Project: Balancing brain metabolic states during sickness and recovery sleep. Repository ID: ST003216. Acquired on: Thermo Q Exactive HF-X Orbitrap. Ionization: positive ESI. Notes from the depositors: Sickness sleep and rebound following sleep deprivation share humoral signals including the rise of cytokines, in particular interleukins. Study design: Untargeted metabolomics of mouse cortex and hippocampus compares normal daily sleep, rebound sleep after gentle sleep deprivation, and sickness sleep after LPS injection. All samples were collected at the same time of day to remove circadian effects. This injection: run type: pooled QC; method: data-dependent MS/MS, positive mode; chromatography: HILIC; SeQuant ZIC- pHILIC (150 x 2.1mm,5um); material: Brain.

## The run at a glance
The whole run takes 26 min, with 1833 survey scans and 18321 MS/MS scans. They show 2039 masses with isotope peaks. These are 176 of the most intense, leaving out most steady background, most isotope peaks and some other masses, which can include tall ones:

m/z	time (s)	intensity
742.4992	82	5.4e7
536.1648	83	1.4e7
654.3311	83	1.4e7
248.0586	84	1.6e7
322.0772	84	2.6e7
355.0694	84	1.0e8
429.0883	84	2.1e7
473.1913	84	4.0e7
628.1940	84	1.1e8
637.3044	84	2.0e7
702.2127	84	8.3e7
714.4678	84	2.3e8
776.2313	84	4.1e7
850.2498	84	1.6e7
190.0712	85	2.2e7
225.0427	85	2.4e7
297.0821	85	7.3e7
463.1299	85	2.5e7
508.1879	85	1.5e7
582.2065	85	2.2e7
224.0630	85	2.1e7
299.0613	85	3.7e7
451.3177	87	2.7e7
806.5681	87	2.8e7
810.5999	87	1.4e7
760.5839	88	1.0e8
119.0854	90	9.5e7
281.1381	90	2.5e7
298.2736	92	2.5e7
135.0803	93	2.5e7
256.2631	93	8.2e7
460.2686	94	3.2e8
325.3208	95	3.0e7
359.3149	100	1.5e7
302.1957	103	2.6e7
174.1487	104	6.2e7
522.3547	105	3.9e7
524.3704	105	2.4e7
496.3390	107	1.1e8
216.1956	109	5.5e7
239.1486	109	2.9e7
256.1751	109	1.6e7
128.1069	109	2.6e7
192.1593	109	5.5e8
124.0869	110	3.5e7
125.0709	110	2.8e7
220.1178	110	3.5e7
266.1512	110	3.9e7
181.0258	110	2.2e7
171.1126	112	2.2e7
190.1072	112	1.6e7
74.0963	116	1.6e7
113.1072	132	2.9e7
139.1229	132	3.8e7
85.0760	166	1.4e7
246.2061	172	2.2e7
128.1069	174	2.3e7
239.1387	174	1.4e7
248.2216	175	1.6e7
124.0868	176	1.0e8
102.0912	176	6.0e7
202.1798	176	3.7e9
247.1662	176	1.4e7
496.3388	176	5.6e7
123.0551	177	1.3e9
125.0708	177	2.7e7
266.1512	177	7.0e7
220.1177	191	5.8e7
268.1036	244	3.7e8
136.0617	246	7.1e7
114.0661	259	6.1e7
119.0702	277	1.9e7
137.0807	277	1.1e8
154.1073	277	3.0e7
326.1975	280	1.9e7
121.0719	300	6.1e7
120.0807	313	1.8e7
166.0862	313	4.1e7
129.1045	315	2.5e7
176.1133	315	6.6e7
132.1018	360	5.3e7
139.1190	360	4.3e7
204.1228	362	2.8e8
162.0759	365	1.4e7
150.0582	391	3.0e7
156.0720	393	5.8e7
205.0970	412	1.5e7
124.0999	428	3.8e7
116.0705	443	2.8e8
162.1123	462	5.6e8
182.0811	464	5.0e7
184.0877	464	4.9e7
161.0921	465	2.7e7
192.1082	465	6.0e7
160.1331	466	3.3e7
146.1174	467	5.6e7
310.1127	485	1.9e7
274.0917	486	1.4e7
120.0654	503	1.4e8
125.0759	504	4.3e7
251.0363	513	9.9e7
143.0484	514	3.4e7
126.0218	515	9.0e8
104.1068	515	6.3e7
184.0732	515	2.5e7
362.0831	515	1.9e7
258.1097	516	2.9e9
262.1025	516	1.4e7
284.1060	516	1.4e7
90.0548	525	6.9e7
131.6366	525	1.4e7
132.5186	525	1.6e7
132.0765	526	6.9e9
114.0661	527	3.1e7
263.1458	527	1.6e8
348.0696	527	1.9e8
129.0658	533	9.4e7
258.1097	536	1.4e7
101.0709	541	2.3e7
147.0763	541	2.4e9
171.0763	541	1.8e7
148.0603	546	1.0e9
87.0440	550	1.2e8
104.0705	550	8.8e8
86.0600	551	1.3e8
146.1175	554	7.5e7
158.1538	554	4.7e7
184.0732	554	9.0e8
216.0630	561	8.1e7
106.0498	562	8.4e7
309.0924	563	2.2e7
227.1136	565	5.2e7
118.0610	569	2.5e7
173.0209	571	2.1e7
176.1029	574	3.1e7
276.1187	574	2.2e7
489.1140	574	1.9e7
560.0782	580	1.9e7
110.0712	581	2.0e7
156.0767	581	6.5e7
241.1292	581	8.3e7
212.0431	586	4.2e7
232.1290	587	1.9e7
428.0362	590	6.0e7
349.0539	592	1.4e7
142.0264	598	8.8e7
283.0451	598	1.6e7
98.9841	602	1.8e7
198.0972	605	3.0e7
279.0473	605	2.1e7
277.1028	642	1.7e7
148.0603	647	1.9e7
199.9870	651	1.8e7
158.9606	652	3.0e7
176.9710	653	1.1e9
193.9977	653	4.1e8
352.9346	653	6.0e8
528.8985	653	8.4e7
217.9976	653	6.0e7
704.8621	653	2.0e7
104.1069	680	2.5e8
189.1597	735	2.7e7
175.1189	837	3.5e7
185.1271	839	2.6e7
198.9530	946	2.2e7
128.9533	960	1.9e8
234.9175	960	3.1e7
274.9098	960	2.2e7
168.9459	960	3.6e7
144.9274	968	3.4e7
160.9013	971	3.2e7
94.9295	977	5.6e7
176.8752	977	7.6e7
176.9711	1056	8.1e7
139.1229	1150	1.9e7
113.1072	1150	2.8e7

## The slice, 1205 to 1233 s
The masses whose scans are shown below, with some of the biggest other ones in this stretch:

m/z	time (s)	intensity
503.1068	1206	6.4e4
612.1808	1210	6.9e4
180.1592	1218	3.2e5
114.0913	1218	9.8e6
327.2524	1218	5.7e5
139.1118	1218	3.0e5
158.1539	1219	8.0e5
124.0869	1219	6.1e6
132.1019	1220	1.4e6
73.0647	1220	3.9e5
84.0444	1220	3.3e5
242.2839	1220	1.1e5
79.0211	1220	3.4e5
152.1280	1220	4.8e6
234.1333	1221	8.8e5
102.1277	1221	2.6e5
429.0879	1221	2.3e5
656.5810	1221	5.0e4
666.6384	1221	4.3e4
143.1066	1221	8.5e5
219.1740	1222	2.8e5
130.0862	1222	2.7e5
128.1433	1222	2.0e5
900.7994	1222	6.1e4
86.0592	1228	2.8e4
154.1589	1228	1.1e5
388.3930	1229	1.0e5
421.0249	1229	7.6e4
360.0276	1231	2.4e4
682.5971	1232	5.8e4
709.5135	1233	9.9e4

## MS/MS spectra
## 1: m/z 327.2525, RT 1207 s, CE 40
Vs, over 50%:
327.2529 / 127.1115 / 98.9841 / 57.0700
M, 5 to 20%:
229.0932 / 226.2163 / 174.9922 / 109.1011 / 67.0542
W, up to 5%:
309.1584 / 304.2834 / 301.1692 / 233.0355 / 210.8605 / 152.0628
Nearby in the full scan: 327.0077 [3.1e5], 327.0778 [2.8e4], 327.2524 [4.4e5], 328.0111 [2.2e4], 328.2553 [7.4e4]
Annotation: Ion formula C19H35O4+; adduct and structure open. May be an in-source fragment. (p = 0.98).
Peak formulas, by exact mass:
57.0700 C4H9+
67.0542 C5H7+
109.1011 C8H13+
127.1115 C8H15O+
327.2529 C19H35O4+ precursor

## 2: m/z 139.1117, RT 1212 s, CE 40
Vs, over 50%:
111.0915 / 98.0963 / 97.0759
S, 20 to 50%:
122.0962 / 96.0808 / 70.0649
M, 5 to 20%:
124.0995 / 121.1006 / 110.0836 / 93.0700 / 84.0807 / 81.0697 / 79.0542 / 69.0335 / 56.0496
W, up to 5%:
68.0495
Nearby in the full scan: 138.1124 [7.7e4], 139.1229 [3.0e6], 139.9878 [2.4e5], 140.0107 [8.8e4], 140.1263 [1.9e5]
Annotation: Low-mass fragments fit 121.1006 C9H13+, 111.0915 C6H11N2+, 98.0963 C6H12N+, 97.0759 C5H9N2+, 96.0808 C6H10N+, 93.0700 C7H9+, 84.0807 C5H10N+, 81.0697 C6H9+, 79.0542 C6H7+, 70.0649 C4H8N+, 69.0335 C4H5O+. The spectrum may be mixed.

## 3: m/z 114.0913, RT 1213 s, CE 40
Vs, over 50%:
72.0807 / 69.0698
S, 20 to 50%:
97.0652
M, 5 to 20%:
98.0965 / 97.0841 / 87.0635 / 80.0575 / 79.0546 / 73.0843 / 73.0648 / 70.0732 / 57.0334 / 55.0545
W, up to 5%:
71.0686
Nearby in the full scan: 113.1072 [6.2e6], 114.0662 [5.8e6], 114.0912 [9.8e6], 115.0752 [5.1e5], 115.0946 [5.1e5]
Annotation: Likely formula C6H11NO ([M+H]+, ion C6H12NO+). (p = 0.71).
Peak formulas, by exact mass:
55.0545 C4H7+ (C2H5NO lost)
57.0334 C3H5O+ (C3H7N lost)
69.0698 C5H9+ (CH3NO lost)
72.0807 C4H10N+ (C2H2O lost)
73.0648 C4H9O+ (C2H3N lost)
79.0546 C6H7+ (H2O + NH3 lost)
97.0652 C6H9O+ (NH3 lost)

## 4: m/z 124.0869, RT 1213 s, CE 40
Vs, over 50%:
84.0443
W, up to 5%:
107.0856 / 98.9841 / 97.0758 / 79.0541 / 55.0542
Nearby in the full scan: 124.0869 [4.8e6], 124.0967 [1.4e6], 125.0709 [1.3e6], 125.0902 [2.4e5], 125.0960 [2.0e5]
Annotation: Tentative composition C6H10N3+. Much of the strong signal is not assigned to this ion.

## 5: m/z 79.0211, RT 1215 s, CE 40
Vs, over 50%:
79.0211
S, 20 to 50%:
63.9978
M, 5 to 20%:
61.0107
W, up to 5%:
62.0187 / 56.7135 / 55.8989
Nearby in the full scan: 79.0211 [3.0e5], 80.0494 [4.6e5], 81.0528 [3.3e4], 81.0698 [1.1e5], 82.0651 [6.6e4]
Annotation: Tentatively Dimethyl sulfoxide, C[S+](C)[O-] (C2H6OS, [M+H]+). (p = 0.65).
Peak formulas, by exact mass:
61.0107 C2H5S+ (H2O lost)
79.0211 C2H7OS+ precursor
Chance of each structure for C2H6OS [M+H]+:
Dimethyl sulfoxide, C[S+](C)[O-] (65%)
not listed (35%)

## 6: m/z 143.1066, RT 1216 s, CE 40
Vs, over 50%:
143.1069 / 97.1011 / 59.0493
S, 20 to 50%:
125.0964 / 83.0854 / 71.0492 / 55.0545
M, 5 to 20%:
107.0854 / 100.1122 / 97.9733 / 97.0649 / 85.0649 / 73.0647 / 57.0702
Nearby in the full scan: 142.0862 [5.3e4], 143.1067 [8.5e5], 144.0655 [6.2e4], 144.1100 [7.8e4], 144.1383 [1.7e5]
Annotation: Likely formula C8H14O2 ([M+H]+, ion C8H15O2+). (p = 0.71).
Peak formulas, by exact mass:
55.0545 C4H7+ (C4H8O2 lost)
57.0702 C4H9+ (C4H6O2 lost)
59.0493 C3H7O+ (C5H8O lost)
71.0492 C4H7O+ (C4H8O lost)
73.0647 C4H9O+ (C4H6O lost)
83.0854 C6H11+ (C2H4O2 lost)
85.0649 C5H9O+ (C3H6O lost)
97.0649 C6H9O+ (C2H6O lost)
97.1011 C7H13+ (CH2O2 lost)
107.0854 C8H11+ (2 H2O lost)
125.0964 C8H13O+ (H2O lost)
143.1069 C8H15O2+ precursor

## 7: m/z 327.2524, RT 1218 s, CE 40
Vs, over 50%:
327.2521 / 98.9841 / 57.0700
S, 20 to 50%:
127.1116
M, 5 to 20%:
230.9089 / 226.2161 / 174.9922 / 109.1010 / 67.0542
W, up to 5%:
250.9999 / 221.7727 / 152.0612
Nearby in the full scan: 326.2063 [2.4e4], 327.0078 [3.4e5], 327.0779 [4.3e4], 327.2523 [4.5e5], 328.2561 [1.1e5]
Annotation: Ion formula C19H35O4+; adduct and structure open. May be an in-source fragment. (p = 0.98).
Peak formulas, by exact mass:
57.0700 C4H9+
67.0542 C5H7+
109.1010 C8H13+
127.1116 C8H15O+
327.2521 C19H35O4+ precursor

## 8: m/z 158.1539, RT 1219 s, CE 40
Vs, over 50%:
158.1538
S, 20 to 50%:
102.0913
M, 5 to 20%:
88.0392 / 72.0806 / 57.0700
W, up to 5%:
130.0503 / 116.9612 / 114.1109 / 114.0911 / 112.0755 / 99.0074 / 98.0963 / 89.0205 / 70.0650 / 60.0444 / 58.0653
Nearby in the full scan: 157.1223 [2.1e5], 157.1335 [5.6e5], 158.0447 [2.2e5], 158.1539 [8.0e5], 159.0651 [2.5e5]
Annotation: Ion formula C9H20NO+; adduct and structure open. (p = 0.93).
Peak formulas, by exact mass:
57.0700 C4H9+
58.0653 C3H8N+
60.0444 C2H6NO+ (C7H14 lost)
70.0650 C4H8N+ (C5H12O lost)
72.0806 C4H10N+ (C5H10O lost)
98.0963 C6H12N+ (C3H8O lost)
102.0913 C5H12NO+ (C4H8 lost)
114.0911 C6H12NO+ (C3H8 lost)
158.1538 C9H20NO+ precursor
Chance of each structure for C9H19NO [M+H]+:
N,N-dibutylformamide, CCCCN(C=O)CCCC (13%)
not listed (87%)

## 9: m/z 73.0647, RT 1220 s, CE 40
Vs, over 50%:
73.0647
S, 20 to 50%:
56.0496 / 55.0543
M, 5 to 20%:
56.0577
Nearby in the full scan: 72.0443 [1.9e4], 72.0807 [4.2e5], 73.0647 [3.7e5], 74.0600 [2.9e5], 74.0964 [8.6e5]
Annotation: Ion formula C4H9O+; adduct and structure open. This scan alone may not settle the call.

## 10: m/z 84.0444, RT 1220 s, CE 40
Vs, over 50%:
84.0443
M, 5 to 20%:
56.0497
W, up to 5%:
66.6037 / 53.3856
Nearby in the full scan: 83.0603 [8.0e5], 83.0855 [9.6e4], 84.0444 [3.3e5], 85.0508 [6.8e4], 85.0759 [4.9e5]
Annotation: Ion formula C4H6NO+; adduct and structure open. May be an in-source fragment. (p = 0.97).
Peak formulas, by exact mass:
56.0497 C3H6N+ (CO lost)
84.0443 C4H6NO+ precursor

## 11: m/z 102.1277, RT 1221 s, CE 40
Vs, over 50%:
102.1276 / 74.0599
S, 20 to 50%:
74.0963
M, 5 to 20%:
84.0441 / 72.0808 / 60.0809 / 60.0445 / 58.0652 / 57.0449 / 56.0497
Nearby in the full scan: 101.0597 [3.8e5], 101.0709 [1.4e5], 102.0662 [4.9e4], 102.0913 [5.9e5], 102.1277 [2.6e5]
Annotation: Ion formula C6H16N+; adduct and structure open. May be an in-source fragment. The spectrum may be mixed.

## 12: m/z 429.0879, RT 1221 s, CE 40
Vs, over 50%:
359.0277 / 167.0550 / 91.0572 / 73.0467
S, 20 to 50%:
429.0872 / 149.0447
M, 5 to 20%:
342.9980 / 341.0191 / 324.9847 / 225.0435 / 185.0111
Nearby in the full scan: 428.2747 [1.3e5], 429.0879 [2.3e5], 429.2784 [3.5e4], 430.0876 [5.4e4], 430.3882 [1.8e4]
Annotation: Likely siloxane background ion. (p = 0.95)

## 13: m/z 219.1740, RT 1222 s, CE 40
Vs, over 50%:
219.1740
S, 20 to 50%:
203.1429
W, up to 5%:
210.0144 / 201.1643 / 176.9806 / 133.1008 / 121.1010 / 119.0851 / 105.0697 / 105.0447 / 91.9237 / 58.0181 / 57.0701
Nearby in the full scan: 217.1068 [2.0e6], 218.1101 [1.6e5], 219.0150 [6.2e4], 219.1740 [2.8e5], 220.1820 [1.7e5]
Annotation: Ion formula C15H23O+; adduct and structure open. (p = 1.00).
Peak formulas, by exact mass:
57.0701 C4H9+
105.0697 C8H9+
119.0851 C9H11+
121.1010 C9H13+ (C6H10O lost)
133.1008 C10H13+ (C5H10O lost)
201.1643 C15H21+ (H2O lost)
203.1429 C14H19O+ (CH4 lost)
219.1740 C15H23O+ precursor

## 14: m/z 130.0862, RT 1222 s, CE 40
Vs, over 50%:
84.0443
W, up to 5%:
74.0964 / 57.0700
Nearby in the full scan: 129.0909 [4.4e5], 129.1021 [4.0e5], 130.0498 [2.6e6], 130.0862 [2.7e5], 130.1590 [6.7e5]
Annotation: Likely formula C6H11NO2 ([M+H]+, ion C6H12NO2+). (p = 0.90). Likely class: Carboxylic acids and derivatives.
Peak formulas, by exact mass:
74.0964 C4H12N+ (C2O2 lost)
84.0443 C4H6NO+ (C2H6O lost)
Chance of each structure for C6H11NO2 [M+H]+:
Pipecolic acid, O=C(O)C1CCCCN1 (32%)
not listed (68%)

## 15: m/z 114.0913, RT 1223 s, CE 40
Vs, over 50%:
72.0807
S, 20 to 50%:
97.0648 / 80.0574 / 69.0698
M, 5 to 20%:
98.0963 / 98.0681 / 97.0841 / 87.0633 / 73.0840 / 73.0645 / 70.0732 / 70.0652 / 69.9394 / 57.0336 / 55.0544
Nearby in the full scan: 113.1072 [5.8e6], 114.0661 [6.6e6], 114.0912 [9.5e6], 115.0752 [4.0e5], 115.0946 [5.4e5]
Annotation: Ion formula C6H12NO+; adduct and structure open. (p = 0.99).
Peak formulas, by exact mass:
55.0544 C4H7+ (C2H5NO lost)
57.0336 C3H5O+ (C3H7N lost)
69.0698 C5H9+ (CH3NO lost)
70.0652 C4H8N+ (C2H4O lost)
72.0807 C4H10N+ (C2H2O lost)
73.0645 C4H9O+ (C2H3N lost)
97.0648 C6H9O+ (NH3 lost)

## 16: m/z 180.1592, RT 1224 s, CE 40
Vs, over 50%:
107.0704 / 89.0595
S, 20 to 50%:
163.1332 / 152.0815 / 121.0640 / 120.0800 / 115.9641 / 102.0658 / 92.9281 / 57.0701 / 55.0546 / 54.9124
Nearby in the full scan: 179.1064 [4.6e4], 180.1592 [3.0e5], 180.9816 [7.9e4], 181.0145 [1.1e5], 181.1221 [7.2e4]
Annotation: Ion formula C8H22NO3+; adduct and structure open. (p = 0.92).
Peak formulas, by exact mass:
55.0546 C4H7+
57.0701 C4H9+
89.0595 C4H9O2+
107.0704 C4H11O3+ (C4H11N lost)
163.1332 C8H19O3+ (NH3 lost)

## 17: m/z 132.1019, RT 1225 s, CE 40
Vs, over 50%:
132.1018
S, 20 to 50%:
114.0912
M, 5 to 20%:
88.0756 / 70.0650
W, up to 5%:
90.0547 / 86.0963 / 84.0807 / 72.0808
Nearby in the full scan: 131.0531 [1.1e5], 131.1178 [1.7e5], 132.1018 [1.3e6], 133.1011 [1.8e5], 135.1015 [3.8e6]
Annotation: [M+H]+ of C6H13NO2. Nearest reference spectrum 4-(2-Hydroxyethyl)morpholine, OCCN1CCOCC1; the fit is partial, so an isomer is as likely.
Peak formulas, by exact mass:
70.0650 C4H8N+ (C2H6O2 lost)
84.0807 C5H10N+ (CH4O2 lost)
86.0963 C5H12N+ (CH2O2 lost)
88.0756 C4H10NO+ (C2H4O lost)
114.0912 C6H12NO+ (H2O lost)
132.1018 C6H14NO2+ precursor

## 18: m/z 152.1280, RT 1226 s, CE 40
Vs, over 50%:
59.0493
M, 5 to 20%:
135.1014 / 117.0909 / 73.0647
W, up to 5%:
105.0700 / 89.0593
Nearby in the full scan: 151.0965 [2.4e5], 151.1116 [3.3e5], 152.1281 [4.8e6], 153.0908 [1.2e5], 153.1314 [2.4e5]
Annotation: Likely formula C6H14O3 ([M+NH4]+, ion C6H18NO3+). (p = 0.98). Likely class: Organooxygen compounds.
Peak formulas, by exact mass:
59.0493 C3H7O+
73.0647 C4H9O+
117.0909 C6H13O2+ (H2O + NH3 lost)
135.1014 C6H15O3+ (NH3 lost)

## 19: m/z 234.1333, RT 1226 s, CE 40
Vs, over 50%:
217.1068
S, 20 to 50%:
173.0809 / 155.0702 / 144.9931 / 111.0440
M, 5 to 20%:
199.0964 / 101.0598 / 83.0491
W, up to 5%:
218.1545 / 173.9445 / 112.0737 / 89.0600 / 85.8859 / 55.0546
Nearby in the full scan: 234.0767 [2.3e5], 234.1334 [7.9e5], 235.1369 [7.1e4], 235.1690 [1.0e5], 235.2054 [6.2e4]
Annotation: Ion formula C10H20NO5+; adduct and structure open. (p = 1.00).
Peak formulas, by exact mass:
55.0546 C4H7+
83.0491 C5H7O+
89.0600 C4H9O2+
101.0598 C5H9O2+
111.0440 C6H7O2+
155.0702 C8H11O3+
173.0809 C8H13O4+ (C2H7NO lost)
199.0964 C10H15O4+ (H2O + NH3 lost)
217.1068 C10H17O5+ (NH3 lost)

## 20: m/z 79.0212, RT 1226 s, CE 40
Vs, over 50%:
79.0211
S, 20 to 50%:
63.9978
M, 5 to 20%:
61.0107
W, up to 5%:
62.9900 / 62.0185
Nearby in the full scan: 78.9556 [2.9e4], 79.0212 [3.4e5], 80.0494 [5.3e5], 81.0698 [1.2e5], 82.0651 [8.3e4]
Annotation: Tentatively Dimethyl sulfoxide, C[S+](C)[O-] (C2H6OS, [M+H]+). (p = 0.65).
Peak formulas, by exact mass:
61.0107 C2H5S+ (H2O lost)
62.9900 CH3OS+ (CH4 lost)
79.0211 C2H7OS+ precursor
Chance of each structure for C2H6OS [M+H]+:
Dimethyl sulfoxide, C[S+](C)[O-] (65%)
not listed (35%)

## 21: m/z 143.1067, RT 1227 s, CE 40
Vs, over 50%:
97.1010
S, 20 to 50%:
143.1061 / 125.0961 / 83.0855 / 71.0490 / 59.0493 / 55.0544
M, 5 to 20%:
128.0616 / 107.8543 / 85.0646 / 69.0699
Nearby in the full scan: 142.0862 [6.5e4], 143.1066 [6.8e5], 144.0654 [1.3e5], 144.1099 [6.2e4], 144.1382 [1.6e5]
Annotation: Likely formula C8H14O2 ([M+H]+, ion C8H15O2+). (p = 0.73).
Peak formulas, by exact mass:
55.0544 C4H7+ (C4H8O2 lost)
59.0493 C3H7O+ (C5H8O lost)
69.0699 C5H9+ (C3H6O2 lost)
71.0490 C4H7O+ (C4H8O lost)
83.0855 C6H11+ (C2H4O2 lost)
85.0646 C5H9O+ (C3H6O lost)
97.1010 C7H13+ (CH2O2 lost)
125.0961 C8H13O+ (H2O lost)
143.1061 C8H15O2+ precursor

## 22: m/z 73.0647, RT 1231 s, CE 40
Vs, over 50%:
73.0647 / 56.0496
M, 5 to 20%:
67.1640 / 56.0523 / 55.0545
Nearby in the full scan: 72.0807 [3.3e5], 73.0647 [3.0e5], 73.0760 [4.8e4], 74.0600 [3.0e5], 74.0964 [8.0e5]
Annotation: Ion formula C4H9O+; adduct and structure open.

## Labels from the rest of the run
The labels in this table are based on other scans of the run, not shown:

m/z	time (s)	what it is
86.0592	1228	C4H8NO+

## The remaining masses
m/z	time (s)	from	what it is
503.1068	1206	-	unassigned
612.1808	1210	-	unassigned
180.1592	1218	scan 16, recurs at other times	C8H22NO3+ (perhaps background, or a peak's tail)
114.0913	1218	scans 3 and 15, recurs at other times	probably C6H11NO [M+H]+ (perhaps background, or a peak's tail)
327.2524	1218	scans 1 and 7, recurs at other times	probably C19H35O4+ (perhaps background, or a peak's tail)
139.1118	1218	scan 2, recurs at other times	unassigned (perhaps background, or a peak's tail)
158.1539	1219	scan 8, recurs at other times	C9H20NO+ (perhaps background, or a peak's tail)
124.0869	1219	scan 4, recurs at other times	tentatively C6H10N3+ (the spectrum may be mixed) (perhaps background, or a peak's tail)
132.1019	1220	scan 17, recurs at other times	tentatively 4-(2-Hydroxyethyl)morpholine or an isomer, C6H13NO2 [M+H]+, usually a lab contaminant (perhaps background, or a peak's tail)
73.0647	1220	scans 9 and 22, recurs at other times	probably C4H9O+ (perhaps background, or a peak's tail)
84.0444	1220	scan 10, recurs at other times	probably C4H6NO+ (perhaps background, or a peak's tail)
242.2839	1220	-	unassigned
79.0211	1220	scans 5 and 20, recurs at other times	tentatively Dimethyl sulfoxide, C2H6OS [M+H]+, usually a lab contaminant (perhaps background, or a peak's tail)
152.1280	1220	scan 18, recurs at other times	probably C6H14O3 [M+NH4]+ (perhaps background, or a peak's tail)
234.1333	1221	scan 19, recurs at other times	C10H20NO5+ (perhaps background, or a peak's tail)
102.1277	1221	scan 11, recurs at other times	probably C6H16N+ (the spectrum may be mixed) (perhaps background, or a peak's tail)
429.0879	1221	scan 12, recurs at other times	probably a siloxane background ion (perhaps background, or a peak's tail)
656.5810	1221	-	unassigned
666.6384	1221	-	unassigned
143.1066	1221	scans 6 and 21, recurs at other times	probably C8H14O2 [M+H]+ (perhaps background, or a peak's tail)
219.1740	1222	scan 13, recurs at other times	C15H23O+ (perhaps background, or a peak's tail)
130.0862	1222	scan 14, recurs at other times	probably C6H11NO2 [M+H]+ (perhaps background, or a peak's tail)
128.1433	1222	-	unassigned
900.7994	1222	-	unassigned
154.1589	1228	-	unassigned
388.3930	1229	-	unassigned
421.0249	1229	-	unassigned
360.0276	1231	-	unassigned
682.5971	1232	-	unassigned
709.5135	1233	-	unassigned